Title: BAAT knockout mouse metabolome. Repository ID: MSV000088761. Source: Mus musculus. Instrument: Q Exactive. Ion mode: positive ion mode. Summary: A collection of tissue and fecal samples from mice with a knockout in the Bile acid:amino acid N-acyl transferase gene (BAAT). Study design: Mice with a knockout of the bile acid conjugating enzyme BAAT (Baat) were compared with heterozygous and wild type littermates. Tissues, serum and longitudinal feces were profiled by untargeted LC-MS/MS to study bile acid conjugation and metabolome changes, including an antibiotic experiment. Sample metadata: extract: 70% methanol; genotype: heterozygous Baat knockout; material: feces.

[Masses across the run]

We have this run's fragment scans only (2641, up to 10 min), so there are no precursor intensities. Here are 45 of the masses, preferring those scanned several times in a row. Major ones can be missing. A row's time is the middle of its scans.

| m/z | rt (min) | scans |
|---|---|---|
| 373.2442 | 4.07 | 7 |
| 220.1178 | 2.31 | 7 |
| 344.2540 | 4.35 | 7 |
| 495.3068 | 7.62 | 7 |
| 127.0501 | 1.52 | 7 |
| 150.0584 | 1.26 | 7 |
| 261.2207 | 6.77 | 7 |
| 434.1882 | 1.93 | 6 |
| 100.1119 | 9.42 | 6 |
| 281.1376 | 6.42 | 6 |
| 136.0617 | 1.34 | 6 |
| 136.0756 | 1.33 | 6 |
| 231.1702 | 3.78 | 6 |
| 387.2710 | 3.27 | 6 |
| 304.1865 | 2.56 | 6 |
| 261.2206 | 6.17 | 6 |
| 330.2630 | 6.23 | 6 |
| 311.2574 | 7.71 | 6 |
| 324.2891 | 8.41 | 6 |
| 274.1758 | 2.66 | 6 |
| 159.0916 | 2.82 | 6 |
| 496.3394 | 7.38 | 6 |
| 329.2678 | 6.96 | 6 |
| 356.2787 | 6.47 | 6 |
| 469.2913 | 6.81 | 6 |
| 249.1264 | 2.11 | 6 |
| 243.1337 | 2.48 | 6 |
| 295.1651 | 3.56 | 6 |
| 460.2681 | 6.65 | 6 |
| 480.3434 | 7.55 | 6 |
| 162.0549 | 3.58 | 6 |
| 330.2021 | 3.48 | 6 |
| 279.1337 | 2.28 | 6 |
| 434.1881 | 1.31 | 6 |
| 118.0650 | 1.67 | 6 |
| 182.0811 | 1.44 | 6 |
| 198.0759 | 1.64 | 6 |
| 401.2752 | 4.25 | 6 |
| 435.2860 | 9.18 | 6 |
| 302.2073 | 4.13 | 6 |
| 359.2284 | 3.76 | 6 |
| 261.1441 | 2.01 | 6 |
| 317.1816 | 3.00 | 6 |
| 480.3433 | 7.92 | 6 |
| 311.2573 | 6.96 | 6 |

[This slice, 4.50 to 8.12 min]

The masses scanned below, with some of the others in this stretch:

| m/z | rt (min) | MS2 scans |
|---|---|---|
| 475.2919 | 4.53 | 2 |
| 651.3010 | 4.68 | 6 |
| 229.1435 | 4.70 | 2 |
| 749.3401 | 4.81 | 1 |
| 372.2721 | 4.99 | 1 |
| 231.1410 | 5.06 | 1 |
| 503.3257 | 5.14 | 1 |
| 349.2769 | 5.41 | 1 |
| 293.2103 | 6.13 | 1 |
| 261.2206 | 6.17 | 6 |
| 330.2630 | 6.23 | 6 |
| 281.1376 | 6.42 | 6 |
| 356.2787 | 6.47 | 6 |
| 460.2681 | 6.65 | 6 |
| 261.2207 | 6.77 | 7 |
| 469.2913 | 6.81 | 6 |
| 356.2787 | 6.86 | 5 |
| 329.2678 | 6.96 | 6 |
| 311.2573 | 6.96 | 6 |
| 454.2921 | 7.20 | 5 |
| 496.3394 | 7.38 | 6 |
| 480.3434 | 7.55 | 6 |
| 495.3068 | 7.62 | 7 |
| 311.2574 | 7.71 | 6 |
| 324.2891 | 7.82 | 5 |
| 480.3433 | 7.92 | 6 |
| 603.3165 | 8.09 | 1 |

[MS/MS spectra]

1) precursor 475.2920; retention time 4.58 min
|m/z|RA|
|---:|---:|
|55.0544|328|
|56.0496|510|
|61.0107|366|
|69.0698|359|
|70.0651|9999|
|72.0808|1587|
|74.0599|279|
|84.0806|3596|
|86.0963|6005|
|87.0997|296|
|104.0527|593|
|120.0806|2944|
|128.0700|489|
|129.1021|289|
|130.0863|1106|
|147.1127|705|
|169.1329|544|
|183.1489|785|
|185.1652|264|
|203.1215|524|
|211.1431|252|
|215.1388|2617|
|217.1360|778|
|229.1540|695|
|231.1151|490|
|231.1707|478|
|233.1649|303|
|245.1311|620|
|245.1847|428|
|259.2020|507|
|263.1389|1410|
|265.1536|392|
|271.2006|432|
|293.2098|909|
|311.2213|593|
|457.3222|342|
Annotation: C25H39N4O5+; most likely C25H38N4O5 as [M+H]+. No structure assigned. This scan alone may not settle the call.
Peak formulas, by exact mass:
56.0496: C3H6N+
70.0651: C4H8N+
72.0808: C4H10N+
84.0806: C5H10N+
86.0963: C5H12N+
120.0806: C8H10N+
128.0700: C6H10NO2+
130.0863: C6H12NO2+
147.1127: C6H15N2O2+
169.1329: C9H17N2O+
183.1489: C10H19N2O+
215.1388: C10H19N2O3+
229.1540: C11H21N2O3+
231.1707: C11H23N2O3+
245.1311: C19H17+
245.1847: C12H25N2O3+
259.2020: C13H27N2O3+
263.1389: C14H19N2O3+
271.2006: C14H27N2O3+
293.2098: C18H29O3+
Possible structures for C25H38N4O5 [M+H]+ (probability):
CCC(C)C(NC(=O)C1CCCN1C(=O)C(N)Cc1ccccc1)C(=O)NC(C(=O)O)C(C)C: 0.06
CC(C)CC(NC(=O)C1CCCN1C(=O)C(N)Cc1ccccc1)C(=O)NC(C(=O)O)C(C)C (in silico): 0.06
none of these: 0.88

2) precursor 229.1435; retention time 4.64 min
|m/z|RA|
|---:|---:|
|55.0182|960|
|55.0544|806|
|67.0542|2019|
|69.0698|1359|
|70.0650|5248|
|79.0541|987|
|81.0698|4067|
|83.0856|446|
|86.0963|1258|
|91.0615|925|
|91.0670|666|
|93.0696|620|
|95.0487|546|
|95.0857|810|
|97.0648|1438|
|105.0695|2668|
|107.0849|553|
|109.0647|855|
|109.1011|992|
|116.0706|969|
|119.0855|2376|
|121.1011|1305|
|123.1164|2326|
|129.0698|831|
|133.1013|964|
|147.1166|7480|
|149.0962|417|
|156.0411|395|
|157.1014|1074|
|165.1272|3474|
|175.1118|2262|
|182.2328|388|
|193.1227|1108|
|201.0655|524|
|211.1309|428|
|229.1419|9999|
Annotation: Losses from the precursor: 2 H2O to 193.1227, 3 H2O to 175.1118, CH2O2 + H2O to 165.1272. Low-mass fragments fit 165.1272 C11H17O+, 123.1164 C9H15+, 121.1011 C9H13+, 109.1011 C8H13+, 109.0647 C7H9O+, 107.0849 C8H11+, 97.0648 C6H9O+, 95.0857 C7H11+, 93.0696 C7H9+, 86.0963 C5H12N+, 83.0856 C6H11+, 81.0698 C6H9+, 79.0541 C6H7+, 70.0650 C4H8N+, 69.0698 C5H9+, 67.0542 C5H7+, 55.0544 C4H7+, 55.0182 C3H3O+. No formula scored well. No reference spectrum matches.

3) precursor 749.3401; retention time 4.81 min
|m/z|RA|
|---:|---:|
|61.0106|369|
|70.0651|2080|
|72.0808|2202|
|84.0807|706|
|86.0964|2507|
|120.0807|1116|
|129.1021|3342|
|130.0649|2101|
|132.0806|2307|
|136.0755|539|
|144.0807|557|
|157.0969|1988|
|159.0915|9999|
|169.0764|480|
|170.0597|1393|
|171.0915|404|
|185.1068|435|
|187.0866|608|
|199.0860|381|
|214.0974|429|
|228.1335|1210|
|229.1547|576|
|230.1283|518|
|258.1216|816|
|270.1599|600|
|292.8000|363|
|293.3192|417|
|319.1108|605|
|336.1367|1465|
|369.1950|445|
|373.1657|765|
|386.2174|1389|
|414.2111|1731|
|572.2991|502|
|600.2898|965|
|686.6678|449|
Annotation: Tentatively CSCCC(NC(=O)C(Cc1c[nH]c2ccccc12)NC(=O)C(Cc1c[nH]c2ccccc12)NC(=O)C(C)NC(=O)C(NC(=O)CN)C(C)C)C(=O)O or a related isomer (C37H48N8O7S, [M+H]+).
Peak formulas, by exact mass:
70.0651: C4H8N+
72.0808: C4H10N+
84.0807: C5H10N+
86.0964: C5H12N+
120.0807: C8H10N+
129.1021: C6H13N2O+
130.0649: C9H8N+
132.0806: C9H10N+
136.0755: C8H10NO+
144.0807: C10H10N+
157.0969: C7H13N2O2+
159.0915: C10H11N2+
169.0764: C11H9N2+
171.0915: C11H11N2+
185.1068: C12H13N2+
187.0866: C11H11N2O+
228.1335: C10H18N3O3+
229.1547: C11H21N2O3+
230.1283: C13H16N3O+
293.3192: C21H41+
414.2111: C13H32N7O6S+
Possible structures for C37H48N8O7S [M+H]+ (probability):
CSCCC(NC(=O)C(Cc1c[nH]c2ccccc12)NC(=O)C(Cc1c[nH]c2ccccc12)NC(=O)C(C)NC(=O)C(NC(=O)CN)C(C)C)C(=O)O: 0.25
none of these: 0.75

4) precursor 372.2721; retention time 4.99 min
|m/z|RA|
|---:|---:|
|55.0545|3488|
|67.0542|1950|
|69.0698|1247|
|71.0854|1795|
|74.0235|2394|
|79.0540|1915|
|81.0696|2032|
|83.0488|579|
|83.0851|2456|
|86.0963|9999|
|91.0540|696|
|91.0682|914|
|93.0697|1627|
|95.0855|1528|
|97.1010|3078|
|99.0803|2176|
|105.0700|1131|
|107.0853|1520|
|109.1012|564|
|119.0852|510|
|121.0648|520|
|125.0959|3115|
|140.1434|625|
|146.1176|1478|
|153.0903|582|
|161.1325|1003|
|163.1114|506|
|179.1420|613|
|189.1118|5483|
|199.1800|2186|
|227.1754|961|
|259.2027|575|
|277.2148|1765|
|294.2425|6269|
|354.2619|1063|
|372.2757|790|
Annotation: C20H38NO5+; most likely C20H37NO5 as [M+H]+. No structure assigned.
Peak formulas, by exact mass:
55.0545: C4H7+
67.0542: C5H7+
69.0698: C5H9+
71.0854: C5H11+
74.0235: C2H4NO2+
79.0540: C6H7+
81.0696: C6H9+
83.0488: C5H7O+
83.0851: C6H11+
86.0963: C5H12N+
91.0540: C7H7+
93.0697: C7H9+
95.0855: C7H11+
97.1010: C7H13+
99.0803: C6H11O+
105.0700: C8H9+
107.0853: C8H11+
109.1012: C8H13+
119.0852: C9H11+
121.0648: C8H9O+
125.0959: C8H13O+
140.1434: C9H18N+
146.1176: C7H16NO2+
153.0903: C9H13O2+
161.1325: C12H17+
163.1114: C11H15O+
179.1420: C12H19O+
189.1118: C9H17O4+
277.2148: C18H29O2+
294.2425: C18H32NO2+ loss of C2H6O3
354.2619: C20H36NO4+ loss of H2O
372.2757: C20H38NO5+ (precursor)

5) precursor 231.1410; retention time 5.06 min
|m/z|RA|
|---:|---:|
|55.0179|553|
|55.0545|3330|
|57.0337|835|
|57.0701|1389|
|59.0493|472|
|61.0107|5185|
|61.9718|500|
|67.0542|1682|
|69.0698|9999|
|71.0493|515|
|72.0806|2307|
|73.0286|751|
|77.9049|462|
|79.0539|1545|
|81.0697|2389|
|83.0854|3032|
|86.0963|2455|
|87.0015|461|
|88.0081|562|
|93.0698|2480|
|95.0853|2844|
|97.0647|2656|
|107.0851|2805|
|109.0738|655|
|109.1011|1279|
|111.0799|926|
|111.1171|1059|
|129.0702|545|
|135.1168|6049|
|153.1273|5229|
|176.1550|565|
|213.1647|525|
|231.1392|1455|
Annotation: Low-mass fragments fit 153.1273 C10H17O+, 111.1171 C8H15+, 109.1011 C8H13+, 97.0647 C6H9O+, 95.0853 C7H11+, 83.0854 C6H11+, 81.0697 C6H9+, 73.0286 C3H5O2+, 72.0806 C4H10N+, 71.0493 C4H7O+, 69.0698 C5H9+, 67.0542 C5H7+, 57.0701 C4H9+, 57.0337 C3H5O+, 55.0545 C4H7+, 55.0179 C3H3O+. No formula scored well. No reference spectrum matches.

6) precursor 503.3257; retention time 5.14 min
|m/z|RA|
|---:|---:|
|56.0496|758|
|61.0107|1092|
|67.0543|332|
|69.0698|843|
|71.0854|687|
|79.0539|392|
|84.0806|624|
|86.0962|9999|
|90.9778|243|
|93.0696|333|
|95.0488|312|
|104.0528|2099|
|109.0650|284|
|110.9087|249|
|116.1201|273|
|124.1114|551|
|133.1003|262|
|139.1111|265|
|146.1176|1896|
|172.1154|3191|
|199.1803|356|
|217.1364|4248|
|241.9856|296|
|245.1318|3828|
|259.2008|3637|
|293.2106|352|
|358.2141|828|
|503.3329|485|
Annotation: Tentative composition C24H47N4O5S+.
Peak formulas, by exact mass:
56.0496: C3H6N+
61.0107: C2H5S+
69.0698: C5H9+
71.0854: C5H11+
84.0806: C5H10N+
86.0962: C5H12N+
104.0528: C4H10NS+
124.1114: C8H14N+
146.1176: C7H16NO2+
172.1154: C9H18NS+
217.1364: C10H21N2OS+
259.2008: C13H27N2O3+
358.2141: C17H32N3O3S+

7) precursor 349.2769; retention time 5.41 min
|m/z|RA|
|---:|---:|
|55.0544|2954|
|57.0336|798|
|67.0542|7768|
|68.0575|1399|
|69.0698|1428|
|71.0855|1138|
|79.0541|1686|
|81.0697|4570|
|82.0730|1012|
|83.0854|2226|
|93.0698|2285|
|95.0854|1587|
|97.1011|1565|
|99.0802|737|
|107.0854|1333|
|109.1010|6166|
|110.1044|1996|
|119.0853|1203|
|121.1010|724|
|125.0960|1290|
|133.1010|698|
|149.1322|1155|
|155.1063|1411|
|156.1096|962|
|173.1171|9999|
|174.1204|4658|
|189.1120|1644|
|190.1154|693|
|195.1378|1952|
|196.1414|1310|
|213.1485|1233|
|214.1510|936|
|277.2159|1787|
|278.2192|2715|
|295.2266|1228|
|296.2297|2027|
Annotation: Low-mass fragments fit 149.1322 C11H17+, 133.1010 C10H13+, 125.0960 C8H13O+, 121.1010 C9H13+, 119.0853 C9H11+, 109.1010 C8H13+, 107.0854 C8H11+, 99.0802 C6H11O+, 97.1011 C7H13+, 95.0854 C7H11+, 93.0698 C7H9+, 83.0854 C6H11+, 81.0697 C6H9+, 79.0541 C6H7+, 71.0855 C5H11+, 69.0698 C5H9+, 67.0542 C5H7+, 57.0336 C3H5O+, 55.0544 C4H7+. No formula scored well. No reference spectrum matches.

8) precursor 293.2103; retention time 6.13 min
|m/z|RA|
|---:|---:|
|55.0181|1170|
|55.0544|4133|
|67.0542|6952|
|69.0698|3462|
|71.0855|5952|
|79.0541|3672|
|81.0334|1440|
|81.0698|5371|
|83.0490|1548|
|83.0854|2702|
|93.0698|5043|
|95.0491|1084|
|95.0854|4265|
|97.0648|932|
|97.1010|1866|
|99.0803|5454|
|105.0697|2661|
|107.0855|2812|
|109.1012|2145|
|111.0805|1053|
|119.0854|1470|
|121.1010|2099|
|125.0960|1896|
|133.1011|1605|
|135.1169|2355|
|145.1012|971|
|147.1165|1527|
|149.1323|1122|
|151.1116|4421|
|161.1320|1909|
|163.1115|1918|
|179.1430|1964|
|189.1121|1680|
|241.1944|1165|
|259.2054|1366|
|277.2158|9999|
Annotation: Ion formula C18H29O3+; adduct and structure open.
Peak formulas, by exact mass:
55.0181: C3H3O+
55.0544: C4H7+
67.0542: C5H7+
69.0698: C5H9+
71.0855: C5H11+
79.0541: C6H7+
81.0334: C5H5O+
81.0698: C6H9+
83.0490: C5H7O+
83.0854: C6H11+
93.0698: C7H9+
95.0491: C6H7O+
95.0854: C7H11+
97.0648: C6H9O+
97.1010: C7H13+
99.0803: C6H11O+
105.0697: C8H9+
107.0855: C8H11+
109.1012: C8H13+
111.0805: C7H11O+
119.0854: C9H11+
121.1010: C9H13+
125.0960: C8H13O+
133.1011: C10H13+
135.1169: C10H15+
145.1012: C11H13+
147.1165: C11H15+
149.1323: C11H17+
151.1116: C10H15O+
161.1320: C12H17+
163.1115: C11H15O+
179.1430: C12H19O+

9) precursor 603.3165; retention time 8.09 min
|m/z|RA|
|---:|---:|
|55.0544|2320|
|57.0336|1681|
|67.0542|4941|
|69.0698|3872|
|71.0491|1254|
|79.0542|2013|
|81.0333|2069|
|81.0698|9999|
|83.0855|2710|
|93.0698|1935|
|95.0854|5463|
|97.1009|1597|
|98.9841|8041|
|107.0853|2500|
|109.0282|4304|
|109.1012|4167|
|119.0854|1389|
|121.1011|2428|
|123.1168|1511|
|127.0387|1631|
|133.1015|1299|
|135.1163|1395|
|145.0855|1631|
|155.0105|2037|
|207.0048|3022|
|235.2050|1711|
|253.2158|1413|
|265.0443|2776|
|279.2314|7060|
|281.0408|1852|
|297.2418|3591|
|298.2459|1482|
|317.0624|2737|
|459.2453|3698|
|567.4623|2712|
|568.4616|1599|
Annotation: Low-mass fragments fit 145.0855 C7H13O3+, 135.1163 C10H15+, 133.1015 C10H13+, 127.0387 C6H7O3+, 123.1168 C9H15+, 121.1011 C9H13+, 119.0854 C9H11+, 109.1012 C8H13+, 109.0282 C6H5O2+, 107.0853 C8H11+, 97.1009 C7H13+, 95.0854 C7H11+, 93.0698 C7H9+, 83.0855 C6H11+, 81.0698 C6H9+, 81.0333 C5H5O+, 79.0542 C6H7+, 71.0491 C4H7O+, 69.0698 C5H9+, 67.0542 C5H7+, 57.0336 C3H5O+, 55.0544 C4H7+. Candidate ion formulas, none certain: C30H49N2NaO7P+, score 0.30. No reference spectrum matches.

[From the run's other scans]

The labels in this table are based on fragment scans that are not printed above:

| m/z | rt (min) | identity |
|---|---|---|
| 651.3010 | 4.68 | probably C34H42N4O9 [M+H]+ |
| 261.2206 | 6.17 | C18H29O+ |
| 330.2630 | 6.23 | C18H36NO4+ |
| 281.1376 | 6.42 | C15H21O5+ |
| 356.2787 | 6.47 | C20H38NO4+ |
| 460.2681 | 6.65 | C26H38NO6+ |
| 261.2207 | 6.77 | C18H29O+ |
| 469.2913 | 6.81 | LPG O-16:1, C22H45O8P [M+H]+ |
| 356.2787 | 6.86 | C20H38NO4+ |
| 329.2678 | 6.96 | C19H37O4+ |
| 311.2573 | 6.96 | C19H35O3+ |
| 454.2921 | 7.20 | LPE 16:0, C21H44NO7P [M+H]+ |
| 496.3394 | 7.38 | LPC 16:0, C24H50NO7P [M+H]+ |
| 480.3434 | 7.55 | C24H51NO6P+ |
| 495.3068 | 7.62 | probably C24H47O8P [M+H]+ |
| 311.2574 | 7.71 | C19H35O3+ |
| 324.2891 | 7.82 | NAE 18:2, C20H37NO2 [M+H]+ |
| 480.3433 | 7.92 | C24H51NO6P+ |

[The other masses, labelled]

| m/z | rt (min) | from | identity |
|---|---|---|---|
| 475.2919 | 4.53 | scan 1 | probably C25H38N4O5 [M+H]+ |
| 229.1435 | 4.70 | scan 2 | unknown |
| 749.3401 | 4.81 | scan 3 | tentatively CSCCC(NC(=O)C(Cc1c[nH]c2ccccc12)NC(=O)C(Cc1c[nH]c2ccccc12)NC(=O)C(C)NC(=O)C(NC(=O)CN)C(C)C)C(=O)O or an isomer, C37H48N8O7S [M+H]+ |
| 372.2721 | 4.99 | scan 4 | probably C20H37NO5 [M+H]+ |
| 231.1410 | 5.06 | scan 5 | unknown |
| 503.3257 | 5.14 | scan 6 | tentatively C24H47N4O5S+ |
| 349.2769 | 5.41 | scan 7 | unknown |
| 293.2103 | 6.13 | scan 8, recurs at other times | C18H29O3+ (perhaps background, or a peak's tail) |
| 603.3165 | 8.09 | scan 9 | unknown |